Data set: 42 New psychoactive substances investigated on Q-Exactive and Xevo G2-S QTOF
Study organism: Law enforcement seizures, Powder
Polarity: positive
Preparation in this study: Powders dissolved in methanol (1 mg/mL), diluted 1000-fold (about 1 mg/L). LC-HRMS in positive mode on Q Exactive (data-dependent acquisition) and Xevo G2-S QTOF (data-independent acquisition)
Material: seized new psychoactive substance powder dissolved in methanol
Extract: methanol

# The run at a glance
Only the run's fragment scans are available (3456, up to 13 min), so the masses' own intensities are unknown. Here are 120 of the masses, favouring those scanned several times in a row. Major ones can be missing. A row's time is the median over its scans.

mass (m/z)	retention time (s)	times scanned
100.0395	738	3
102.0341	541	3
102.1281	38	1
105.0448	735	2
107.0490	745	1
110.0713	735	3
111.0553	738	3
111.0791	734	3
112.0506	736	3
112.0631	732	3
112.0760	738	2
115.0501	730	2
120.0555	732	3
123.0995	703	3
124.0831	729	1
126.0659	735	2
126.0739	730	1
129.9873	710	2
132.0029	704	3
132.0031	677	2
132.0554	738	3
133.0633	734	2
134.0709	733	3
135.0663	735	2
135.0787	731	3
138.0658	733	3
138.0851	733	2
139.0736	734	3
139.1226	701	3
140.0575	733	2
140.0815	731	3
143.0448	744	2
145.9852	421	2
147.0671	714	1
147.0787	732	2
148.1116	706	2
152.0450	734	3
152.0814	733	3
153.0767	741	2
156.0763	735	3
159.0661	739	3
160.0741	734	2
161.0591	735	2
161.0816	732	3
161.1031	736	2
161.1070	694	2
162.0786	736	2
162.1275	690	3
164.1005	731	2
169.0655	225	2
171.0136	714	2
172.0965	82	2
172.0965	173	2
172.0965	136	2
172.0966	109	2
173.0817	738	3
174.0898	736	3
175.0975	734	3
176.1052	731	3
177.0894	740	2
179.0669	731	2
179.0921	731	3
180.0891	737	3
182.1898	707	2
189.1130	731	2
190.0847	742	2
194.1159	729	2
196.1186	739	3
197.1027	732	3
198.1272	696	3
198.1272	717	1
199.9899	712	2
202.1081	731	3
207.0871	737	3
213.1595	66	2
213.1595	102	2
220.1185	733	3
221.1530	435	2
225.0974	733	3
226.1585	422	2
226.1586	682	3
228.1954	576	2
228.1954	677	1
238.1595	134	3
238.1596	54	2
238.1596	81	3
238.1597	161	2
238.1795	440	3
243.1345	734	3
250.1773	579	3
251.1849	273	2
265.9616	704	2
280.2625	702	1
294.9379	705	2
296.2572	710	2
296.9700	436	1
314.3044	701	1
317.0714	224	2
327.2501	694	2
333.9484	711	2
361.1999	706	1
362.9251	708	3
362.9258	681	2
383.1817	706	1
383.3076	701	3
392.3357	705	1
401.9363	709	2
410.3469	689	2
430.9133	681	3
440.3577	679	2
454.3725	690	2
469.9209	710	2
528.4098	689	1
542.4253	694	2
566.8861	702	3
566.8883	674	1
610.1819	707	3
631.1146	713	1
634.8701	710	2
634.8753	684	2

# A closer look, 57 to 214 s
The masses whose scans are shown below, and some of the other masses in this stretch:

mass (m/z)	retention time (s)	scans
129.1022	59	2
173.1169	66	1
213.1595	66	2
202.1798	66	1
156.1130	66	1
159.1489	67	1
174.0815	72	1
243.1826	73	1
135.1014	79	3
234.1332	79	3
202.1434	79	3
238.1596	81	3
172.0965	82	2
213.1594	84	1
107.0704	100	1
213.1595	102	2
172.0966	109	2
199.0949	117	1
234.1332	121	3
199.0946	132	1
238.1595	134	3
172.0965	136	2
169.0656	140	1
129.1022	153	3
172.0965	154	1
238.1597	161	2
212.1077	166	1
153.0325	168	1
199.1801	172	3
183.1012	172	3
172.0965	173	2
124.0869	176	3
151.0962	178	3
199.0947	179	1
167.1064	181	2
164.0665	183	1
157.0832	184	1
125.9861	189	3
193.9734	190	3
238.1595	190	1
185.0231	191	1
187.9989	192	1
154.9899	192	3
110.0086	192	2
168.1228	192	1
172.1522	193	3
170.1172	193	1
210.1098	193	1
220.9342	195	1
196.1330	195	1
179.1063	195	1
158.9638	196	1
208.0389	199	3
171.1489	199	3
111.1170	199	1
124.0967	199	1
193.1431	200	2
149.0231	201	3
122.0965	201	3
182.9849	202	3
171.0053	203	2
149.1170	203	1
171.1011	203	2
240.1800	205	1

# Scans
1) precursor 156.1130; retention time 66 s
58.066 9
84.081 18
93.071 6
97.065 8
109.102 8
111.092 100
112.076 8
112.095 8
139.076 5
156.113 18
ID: Ion C7H14N3O+, likely [M+H]+ of C7H13N3O; structure open. Likely class: Carboxylic acids and derivatives.
Peak assignments:
- 156.113 C7H14N3O+ precursor
- 112.076 C6H10NO+ (CH4N2 lost)
- 111.092 C6H11N2+ (CH3NO lost)
- 97.065 C6H9O+ (CH5N3 lost)
- 84.081 C5H10N+ (C2H4N2O lost)
- 58.066 C3H8N+ (C4H6N2O lost)

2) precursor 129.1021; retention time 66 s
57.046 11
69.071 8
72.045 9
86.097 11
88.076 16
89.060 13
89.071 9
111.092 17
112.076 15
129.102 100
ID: Composition C6H13N2O+; not identified further.
Peak assignments:
- 129.102 C6H13N2O+ precursor
- 112.076 C6H10NO+ (NH3 lost)
- 111.092 C6H11N2+ (H2O lost)
- 89.071 C3H9N2O+ (C3H4 lost)
- 88.076 C4H10NO+ (C2H3N lost)
- 86.097 C5H12N+ (HNCO lost)
- 72.045 C3H6NO+ (C3H7N lost)
- 69.071 C5H9+ (CH4N2O lost)
- 57.046 C2H5N2+ (C4H8O lost)

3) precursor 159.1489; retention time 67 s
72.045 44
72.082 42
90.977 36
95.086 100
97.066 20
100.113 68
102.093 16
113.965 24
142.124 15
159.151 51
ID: Ion C8H19N2O+, likely [M+H]+ of C8H18N2O; structure open.
Peak assignments:
- 159.151 C8H19N2O+ precursor
- 142.124 C8H16NO+ (NH3 lost)
- 102.093 C5H12NO+ (C3H7N lost)
- 100.113 C6H14N+ (C2H5NO lost)
- 95.086 C7H11+
- 72.082 C4H10N+ (C4H9NO lost)
- 72.045 C3H6NO+ (C5H13N lost)

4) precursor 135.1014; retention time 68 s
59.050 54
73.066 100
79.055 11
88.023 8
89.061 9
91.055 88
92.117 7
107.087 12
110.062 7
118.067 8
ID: Ion C6H15O3+, likely [M+H]+ of C6H14O3; structure open. Likely class: Organooxygen compounds.
Peak assignments:
- 89.061 C4H9O2+ (C2H6O lost)
- 73.066 C4H9O+ (C2H6O2 lost)
- 59.050 C3H7O+ (C3H8O2 lost)
Chance of each structure for C6H14O3 [M+H]+:
- 2-(2-Ethoxyethoxy)ethanol, CCOCCOCCO 0.34
- Diglyme, COCCOCCOC 0.06
- something else 0.60

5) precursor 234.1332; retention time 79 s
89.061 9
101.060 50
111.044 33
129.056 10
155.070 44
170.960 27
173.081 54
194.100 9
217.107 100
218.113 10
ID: Composition C10H20NO5+; not identified further.
Peak assignments:
- 217.107 C10H17O5+ (NH3 lost)
- 173.081 C8H13O4+ (C2H7NO lost)
- 155.070 C8H11O3+
- 129.056 C6H9O3+ (C4H11NO2 lost)
- 111.044 C6H7O2+
- 101.060 C5H9O2+ (C5H11NO3 lost)
- 89.061 C4H9O2+ (C6H11NO3 lost)

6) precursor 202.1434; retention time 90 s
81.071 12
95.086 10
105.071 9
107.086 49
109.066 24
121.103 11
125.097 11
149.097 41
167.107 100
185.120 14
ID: Ion C10H20NO3+, likely [M+NH4]+ of C10H16O3; structure open. Likely class: Lactones.
Peak assignments:
- 167.107 C10H15O2+ (H2O + NH3 lost)
- 149.097 C10H13O+ (2 H2O + NH3 lost)
- 125.097 C8H13O+ (C2H7NO2 lost)
- 121.103 C9H13+
- 109.066 C7H9O+
- 107.086 C8H11+
- 105.071 C8H9+
- 95.086 C7H11+ (C3H9NO3 lost)
- 81.071 C6H9+ (C4H11NO3 lost)
Chance of each structure for C10H16O3 [M+NH4]+:
- CC(=O)CCCCC1CCC(=O)O1 (in silico) 0.17
- CC(=O)CCC1CC(=O)OC1(C)C 0.03
- 6,6-dimethyl-5-(2-oxopropyl)oxan-2-one, CC(=O)CC1CCC(=O)OC1(C)C 0.03
- something else 0.77

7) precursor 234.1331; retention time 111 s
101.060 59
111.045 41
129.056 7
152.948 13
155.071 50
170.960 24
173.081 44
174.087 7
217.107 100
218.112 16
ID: Composition C10H20NO5+; not identified further.
Peak assignments:
- 217.107 C10H17O5+ (NH3 lost)
- 173.081 C8H13O4+ (C2H7NO lost)
- 155.071 C8H11O3+
- 129.056 C6H9O3+ (C4H11NO2 lost)
- 111.045 C6H7O2+
- 101.060 C5H9O2+ (C5H11NO3 lost)

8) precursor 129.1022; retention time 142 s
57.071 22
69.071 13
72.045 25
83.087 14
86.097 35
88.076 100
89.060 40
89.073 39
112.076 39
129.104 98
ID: Composition C6H13N2O+; not identified further.
Peak assignments:
- 129.104 C6H13N2O+ precursor
- 112.076 C6H10NO+ (NH3 lost)
- 89.073 C3H9N2O+ (C3H4 lost)
- 88.076 C4H10NO+ (C2H3N lost)
- 86.097 C5H12N+ (HNCO lost)
- 72.045 C3H6NO+ (C3H7N lost)
- 69.071 C5H9+ (CH4N2O lost)
- 57.071 C4H9+ (C2H4N2O lost)

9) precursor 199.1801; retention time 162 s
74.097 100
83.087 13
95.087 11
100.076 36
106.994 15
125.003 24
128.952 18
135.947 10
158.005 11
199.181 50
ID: Ion C11H23N2O+, likely [M+H]+ of C11H22N2O; structure open. Likely class: Organic carbonic acids and derivatives.
Peak assignments:
- 199.181 C11H23N2O+ precursor
- 100.076 C5H10NO+ (C6H13N lost)
- 95.087 C7H11+ (C4H12N2O lost)
- 83.087 C6H11+ (C5H12N2O lost)
- 74.097 C4H12N+ (C7H11NO lost)
Chance of each structure for C11H22N2O [M+H]+:
- 3-cyclohexyl-1,1-diethylurea, CCN(CC)C(=O)NC1CCCCC1 0.36
- something else 0.64

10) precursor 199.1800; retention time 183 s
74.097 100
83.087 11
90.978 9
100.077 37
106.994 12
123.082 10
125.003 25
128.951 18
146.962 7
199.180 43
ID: Ion C11H23N2O+, likely [M+H]+ of C11H22N2O; structure open. Likely class: Organic carbonic acids and derivatives.
Peak assignments:
- 199.180 C11H23N2O+ precursor
- 100.077 C5H10NO+ (C6H13N lost)
- 83.087 C6H11+ (C5H12N2O lost)
- 74.097 C4H12N+ (C7H11NO lost)
Chance of each structure for C11H22N2O [M+H]+:
- 3-cyclohexyl-1,1-diethylurea, CCN(CC)C(=O)NC1CCCCC1 0.36
- something else 0.64

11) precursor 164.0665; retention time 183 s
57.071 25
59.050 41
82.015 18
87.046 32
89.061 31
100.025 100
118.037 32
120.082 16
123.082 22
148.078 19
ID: Likely magnesium adduct ion: MgC6H10N3O+. This scan alone may not settle the call.

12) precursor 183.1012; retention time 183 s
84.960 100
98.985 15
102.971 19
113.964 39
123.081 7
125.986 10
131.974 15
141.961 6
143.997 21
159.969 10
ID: Ion formula probably C10H15O3+. The call may need more than this one scan. Some main peaks are unassigned, so the spectrum may be mixed.

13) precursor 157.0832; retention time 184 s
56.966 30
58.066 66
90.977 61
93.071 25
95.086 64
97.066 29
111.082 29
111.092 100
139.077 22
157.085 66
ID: Small ions: 111.092 C6H11N2+. Formula: undetermined. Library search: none.

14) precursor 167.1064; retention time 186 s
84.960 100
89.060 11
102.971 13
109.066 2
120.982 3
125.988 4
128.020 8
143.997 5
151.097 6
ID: Ion formula probably C10H15O2+. May be an in-source fragment. Some main peaks are unassigned, so the spectrum may be mixed.

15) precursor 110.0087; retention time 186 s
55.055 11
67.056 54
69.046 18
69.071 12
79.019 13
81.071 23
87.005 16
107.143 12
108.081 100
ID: Formula: undetermined. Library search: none.

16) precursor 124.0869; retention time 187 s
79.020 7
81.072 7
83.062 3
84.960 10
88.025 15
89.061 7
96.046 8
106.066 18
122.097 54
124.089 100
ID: Small ions: 83.062 C4H7N2+, 81.072 C6H9+. Formula: undetermined. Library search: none.

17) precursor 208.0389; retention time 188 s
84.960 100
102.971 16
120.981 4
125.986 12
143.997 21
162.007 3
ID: Likely calcium adduct ion: CaC7H10N3O2+.

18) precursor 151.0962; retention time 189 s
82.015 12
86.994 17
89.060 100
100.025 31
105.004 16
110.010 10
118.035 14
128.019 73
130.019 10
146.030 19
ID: [M+H]+ of C6H14O4, probably Triethylene glycol, OCCOCCOCCO. Some main peaks are unassigned, so the spectrum may be mixed.

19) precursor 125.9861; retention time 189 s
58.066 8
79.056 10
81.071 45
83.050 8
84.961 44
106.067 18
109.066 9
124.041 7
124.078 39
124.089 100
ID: Formula: undetermined. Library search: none.

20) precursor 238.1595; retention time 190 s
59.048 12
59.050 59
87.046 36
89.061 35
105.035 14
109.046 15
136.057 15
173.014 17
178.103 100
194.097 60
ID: Small ions: 89.061 C4H9O2+, 59.050 C3H7O+. Commonly read as 89.061 (polyethylene glycol unit), though other structures fit. Formula: undetermined. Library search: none.

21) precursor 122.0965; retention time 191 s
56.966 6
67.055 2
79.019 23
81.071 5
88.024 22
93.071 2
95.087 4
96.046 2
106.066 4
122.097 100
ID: Ion C8H12N+, likely [M+H]+ of C8H11N; structure open.

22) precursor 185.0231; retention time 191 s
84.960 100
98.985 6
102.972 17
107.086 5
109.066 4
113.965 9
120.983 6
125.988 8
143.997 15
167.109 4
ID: Likely calcium adduct ion: CaC6H8N3Na+.

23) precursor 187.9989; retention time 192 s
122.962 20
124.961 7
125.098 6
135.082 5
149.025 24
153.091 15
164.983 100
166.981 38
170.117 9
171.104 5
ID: Reads as inorganic or metal-containing ion.

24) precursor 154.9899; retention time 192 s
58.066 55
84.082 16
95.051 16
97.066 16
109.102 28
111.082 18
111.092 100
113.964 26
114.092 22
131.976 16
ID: Formula: undetermined. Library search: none.

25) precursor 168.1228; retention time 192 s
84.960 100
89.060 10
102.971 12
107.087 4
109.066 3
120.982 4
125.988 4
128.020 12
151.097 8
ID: Composition C6H18NO4+; not identified further. Some main peaks are unassigned, so the spectrum may be mixed.

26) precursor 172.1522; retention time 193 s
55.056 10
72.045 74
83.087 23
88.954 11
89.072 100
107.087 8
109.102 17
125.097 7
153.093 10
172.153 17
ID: Ion C9H19N2O+, likely [M+H]+ of C9H18N2O; structure open. The selected precursor is its M+1 isotope peak.

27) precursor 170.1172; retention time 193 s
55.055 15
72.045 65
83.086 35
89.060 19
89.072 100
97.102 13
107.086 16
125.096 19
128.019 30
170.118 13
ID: Composition C9H16NO2+; not identified further.
Peak assignments:
- 170.118 C9H16NO2+ precursor
- 125.096 C8H13O+ (CH3NO lost)
- 107.086 C8H11+ (CH5NO2 lost)
- 97.102 C7H13+ (C2H3NO2 lost)
- 83.086 C6H11+ (C3H5NO2 lost)
- 72.045 C3H6NO+ (C6H10O lost)
- 55.055 C4H7+ (C5H9NO2 lost)

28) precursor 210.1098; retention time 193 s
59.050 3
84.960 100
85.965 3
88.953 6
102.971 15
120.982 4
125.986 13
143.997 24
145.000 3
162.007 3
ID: Ion formula probably C9H17NNaO3+. This ion alone may not settle the call. Some main peaks are unassigned, so the spectrum may be mixed.

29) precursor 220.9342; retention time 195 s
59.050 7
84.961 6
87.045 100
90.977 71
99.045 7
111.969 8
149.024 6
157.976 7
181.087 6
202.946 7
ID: Formula: undetermined. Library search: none.

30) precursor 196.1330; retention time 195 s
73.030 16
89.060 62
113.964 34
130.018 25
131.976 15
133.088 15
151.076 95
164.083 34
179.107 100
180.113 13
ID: Composition C11H18NO2+; not identified further. Likely class: Benzene and substituted derivatives.
Peak assignments:
- 179.107 C11H15O2+ (NH3 lost)
- 151.076 C9H11O2+ (C2H7N lost)
- 73.030 C3H5O2+ (C8H13N lost)

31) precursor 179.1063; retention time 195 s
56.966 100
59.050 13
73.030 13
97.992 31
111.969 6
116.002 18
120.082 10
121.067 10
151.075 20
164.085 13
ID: Precursor loses C2H4 to 151.075. Small ions: 120.082 C8H10N+, 73.030 C3H5O2+, 59.050 C3H7O+. Formula: undetermined. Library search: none.

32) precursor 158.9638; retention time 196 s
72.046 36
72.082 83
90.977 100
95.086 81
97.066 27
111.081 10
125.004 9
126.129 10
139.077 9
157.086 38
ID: Formula: undetermined. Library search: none.

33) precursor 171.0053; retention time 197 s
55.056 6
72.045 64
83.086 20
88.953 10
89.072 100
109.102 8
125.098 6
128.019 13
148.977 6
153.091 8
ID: Formula: undetermined. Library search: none.

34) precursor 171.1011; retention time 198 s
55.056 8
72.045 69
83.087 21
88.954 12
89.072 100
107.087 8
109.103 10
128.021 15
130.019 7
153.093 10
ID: Composition C9H15O3+; not identified further. This ion alone may not settle the call.

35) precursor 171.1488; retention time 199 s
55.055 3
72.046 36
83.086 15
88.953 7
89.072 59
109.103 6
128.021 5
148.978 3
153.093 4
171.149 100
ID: Ion C9H19N2O+, likely [M+H]+ of C9H18N2O; structure open.
Peak assignments:
- 171.149 C9H19N2O+ precursor
- 109.103 C8H13+ (CH6N2O lost)
- 89.072 C3H9N2O+ (C6H10 lost)
- 83.086 C6H11+ (C3H8N2O lost)
- 72.046 C3H6NO+ (C6H13N lost)
- 55.055 C4H7+ (C5H12N2O lost)
Chance of each structure for C9H18N2O [M+H]+:
- 3-Cyclohexyl-1,1-dimethylurea, CN(C)C(=O)NC1CCCCC1 0.48
- something else 0.52

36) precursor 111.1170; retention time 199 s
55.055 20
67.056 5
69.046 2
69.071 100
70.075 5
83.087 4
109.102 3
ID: Composition C8H15+; not identified further.
Peak assignments:
- 69.071 C5H9+ (C3H6 lost)
- 67.056 C5H7+ (C3H8 lost)
- 55.055 C4H7+ (C4H8 lost)

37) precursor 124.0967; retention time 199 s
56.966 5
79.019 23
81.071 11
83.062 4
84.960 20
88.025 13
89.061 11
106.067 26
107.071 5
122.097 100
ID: Precursor loses H2O + NH3 to 89.061. Formula: undetermined. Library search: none.

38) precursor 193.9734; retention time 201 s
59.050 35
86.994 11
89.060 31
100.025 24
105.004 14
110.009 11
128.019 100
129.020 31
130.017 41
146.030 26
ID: Formula: undetermined. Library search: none.

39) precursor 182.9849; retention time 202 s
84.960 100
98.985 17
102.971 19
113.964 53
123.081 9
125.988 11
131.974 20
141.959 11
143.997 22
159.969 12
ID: Reads as inorganic or metal-containing ion. This scan alone may not settle the call.

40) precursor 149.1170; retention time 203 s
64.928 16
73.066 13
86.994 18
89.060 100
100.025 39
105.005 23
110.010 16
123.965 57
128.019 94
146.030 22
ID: Ion C7H17O3+, likely [M+H]+ of C7H16O3; structure open. Some main peaks are unassigned, so the spectrum may be mixed.

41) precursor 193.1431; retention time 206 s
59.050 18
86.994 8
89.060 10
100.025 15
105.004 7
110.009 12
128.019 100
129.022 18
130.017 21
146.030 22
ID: Ion formula probably C12H18NO+. The selected precursor is its M+1 isotope peak.

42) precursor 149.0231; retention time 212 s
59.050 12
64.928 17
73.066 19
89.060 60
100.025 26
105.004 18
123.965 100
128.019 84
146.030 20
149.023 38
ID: Ion formula probably C8H5O3+. May be an in-source fragment. Some main peaks are unassigned, so the spectrum may be mixed.

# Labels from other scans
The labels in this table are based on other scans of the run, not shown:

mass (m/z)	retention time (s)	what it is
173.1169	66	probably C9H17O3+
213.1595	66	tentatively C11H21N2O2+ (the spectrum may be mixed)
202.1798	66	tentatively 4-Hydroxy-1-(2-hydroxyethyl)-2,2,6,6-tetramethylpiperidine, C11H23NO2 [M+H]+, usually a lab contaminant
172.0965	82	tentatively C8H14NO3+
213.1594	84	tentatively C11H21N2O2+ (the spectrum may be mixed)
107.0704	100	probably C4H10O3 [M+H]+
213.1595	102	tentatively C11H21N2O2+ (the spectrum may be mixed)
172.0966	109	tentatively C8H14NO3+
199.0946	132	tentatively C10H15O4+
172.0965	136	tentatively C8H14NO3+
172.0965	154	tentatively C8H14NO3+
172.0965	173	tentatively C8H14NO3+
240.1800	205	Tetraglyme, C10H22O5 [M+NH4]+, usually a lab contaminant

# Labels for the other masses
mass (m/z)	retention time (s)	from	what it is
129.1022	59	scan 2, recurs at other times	C6H13N2O+ (perhaps background, or a peak's tail)
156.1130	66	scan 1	probably C7H13N3O [M+H]+
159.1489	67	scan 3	probably C8H18N2O [M+H]+
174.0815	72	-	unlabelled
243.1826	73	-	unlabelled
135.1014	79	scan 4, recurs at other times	probably C6H14O3 [M+H]+ (perhaps background, or a peak's tail)
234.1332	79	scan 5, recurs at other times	C10H20NO5+ (perhaps background, or a peak's tail)
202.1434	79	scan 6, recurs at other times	probably C10H16O3 [M+NH4]+ (perhaps background, or a peak's tail)
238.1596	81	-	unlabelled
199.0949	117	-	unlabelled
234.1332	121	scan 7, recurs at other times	C10H20NO5+ (perhaps background, or a peak's tail)
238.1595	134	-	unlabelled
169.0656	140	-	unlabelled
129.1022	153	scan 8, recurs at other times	C6H13N2O+ (perhaps background, or a peak's tail)
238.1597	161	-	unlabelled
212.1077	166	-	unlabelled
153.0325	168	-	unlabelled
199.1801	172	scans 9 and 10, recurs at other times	probably C11H22N2O [M+H]+ (perhaps background, or a peak's tail)
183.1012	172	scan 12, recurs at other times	tentatively C10H15O3+ (the spectrum may be mixed) (perhaps background, or a peak's tail)
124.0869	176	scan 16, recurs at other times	unlabelled (perhaps background, or a peak's tail)
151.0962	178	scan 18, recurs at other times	likely Triethylene glycol, C6H14O4 [M+H]+ (the spectrum may be mixed), usually a lab contaminant (perhaps background, or a peak's tail)
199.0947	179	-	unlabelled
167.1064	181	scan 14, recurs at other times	tentatively C10H15O2+ (the spectrum may be mixed) (perhaps background, or a peak's tail)
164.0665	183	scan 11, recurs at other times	probably a magnesium adduct ion (perhaps background, or a peak's tail)
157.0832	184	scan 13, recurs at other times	unlabelled (perhaps background, or a peak's tail)
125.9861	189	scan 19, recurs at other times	unlabelled (perhaps background, or a peak's tail)
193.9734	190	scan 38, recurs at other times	unlabelled (perhaps background, or a peak's tail)
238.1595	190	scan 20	unlabelled
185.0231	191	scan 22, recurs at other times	probably a calcium adduct ion (perhaps background, or a peak's tail)
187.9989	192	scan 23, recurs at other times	probably an inorganic or metal-containing ion (perhaps background, or a peak's tail)
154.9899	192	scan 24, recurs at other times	unlabelled (perhaps background, or a peak's tail)
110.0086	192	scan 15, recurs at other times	unlabelled (perhaps background, or a peak's tail)
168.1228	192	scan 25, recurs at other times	probably C6H18NO4+ (the spectrum may be mixed) (perhaps background, or a peak's tail)
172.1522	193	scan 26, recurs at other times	perhaps an isotope peak of C9H19N2O+ (perhaps background, or a peak's tail)
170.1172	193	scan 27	C9H16NO2+
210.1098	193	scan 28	tentatively C9H17NNaO3+ (the spectrum may be mixed)
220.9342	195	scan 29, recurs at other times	unlabelled (perhaps background, or a peak's tail)
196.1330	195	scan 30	C11H18NO2+
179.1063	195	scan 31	unlabelled
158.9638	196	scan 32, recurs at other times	unlabelled (perhaps background, or a peak's tail)
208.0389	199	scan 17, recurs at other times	probably a calcium adduct ion (perhaps background, or a peak's tail)
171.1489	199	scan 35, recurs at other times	probably C9H18N2O [M+H]+ (perhaps background, or a peak's tail)
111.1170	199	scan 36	C8H15+
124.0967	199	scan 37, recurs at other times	unlabelled (perhaps background, or a peak's tail)
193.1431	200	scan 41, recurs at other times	perhaps an isotope peak of C12H18NO+ (perhaps background, or a peak's tail)
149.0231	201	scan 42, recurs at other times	tentatively C8H5O3+ (the spectrum may be mixed) (perhaps background, or a peak's tail)
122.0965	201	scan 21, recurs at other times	probably C8H11N [M+H]+ (perhaps background, or a peak's tail)
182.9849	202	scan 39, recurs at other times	probably an inorganic or metal-containing ion (perhaps background, or a peak's tail)
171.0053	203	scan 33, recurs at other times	unlabelled (perhaps background, or a peak's tail)
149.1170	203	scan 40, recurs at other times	probably C7H16O3 [M+H]+ (the spectrum may be mixed) (perhaps background, or a peak's tail)
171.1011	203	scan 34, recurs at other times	probably C9H15O3+ (perhaps background, or a peak's tail)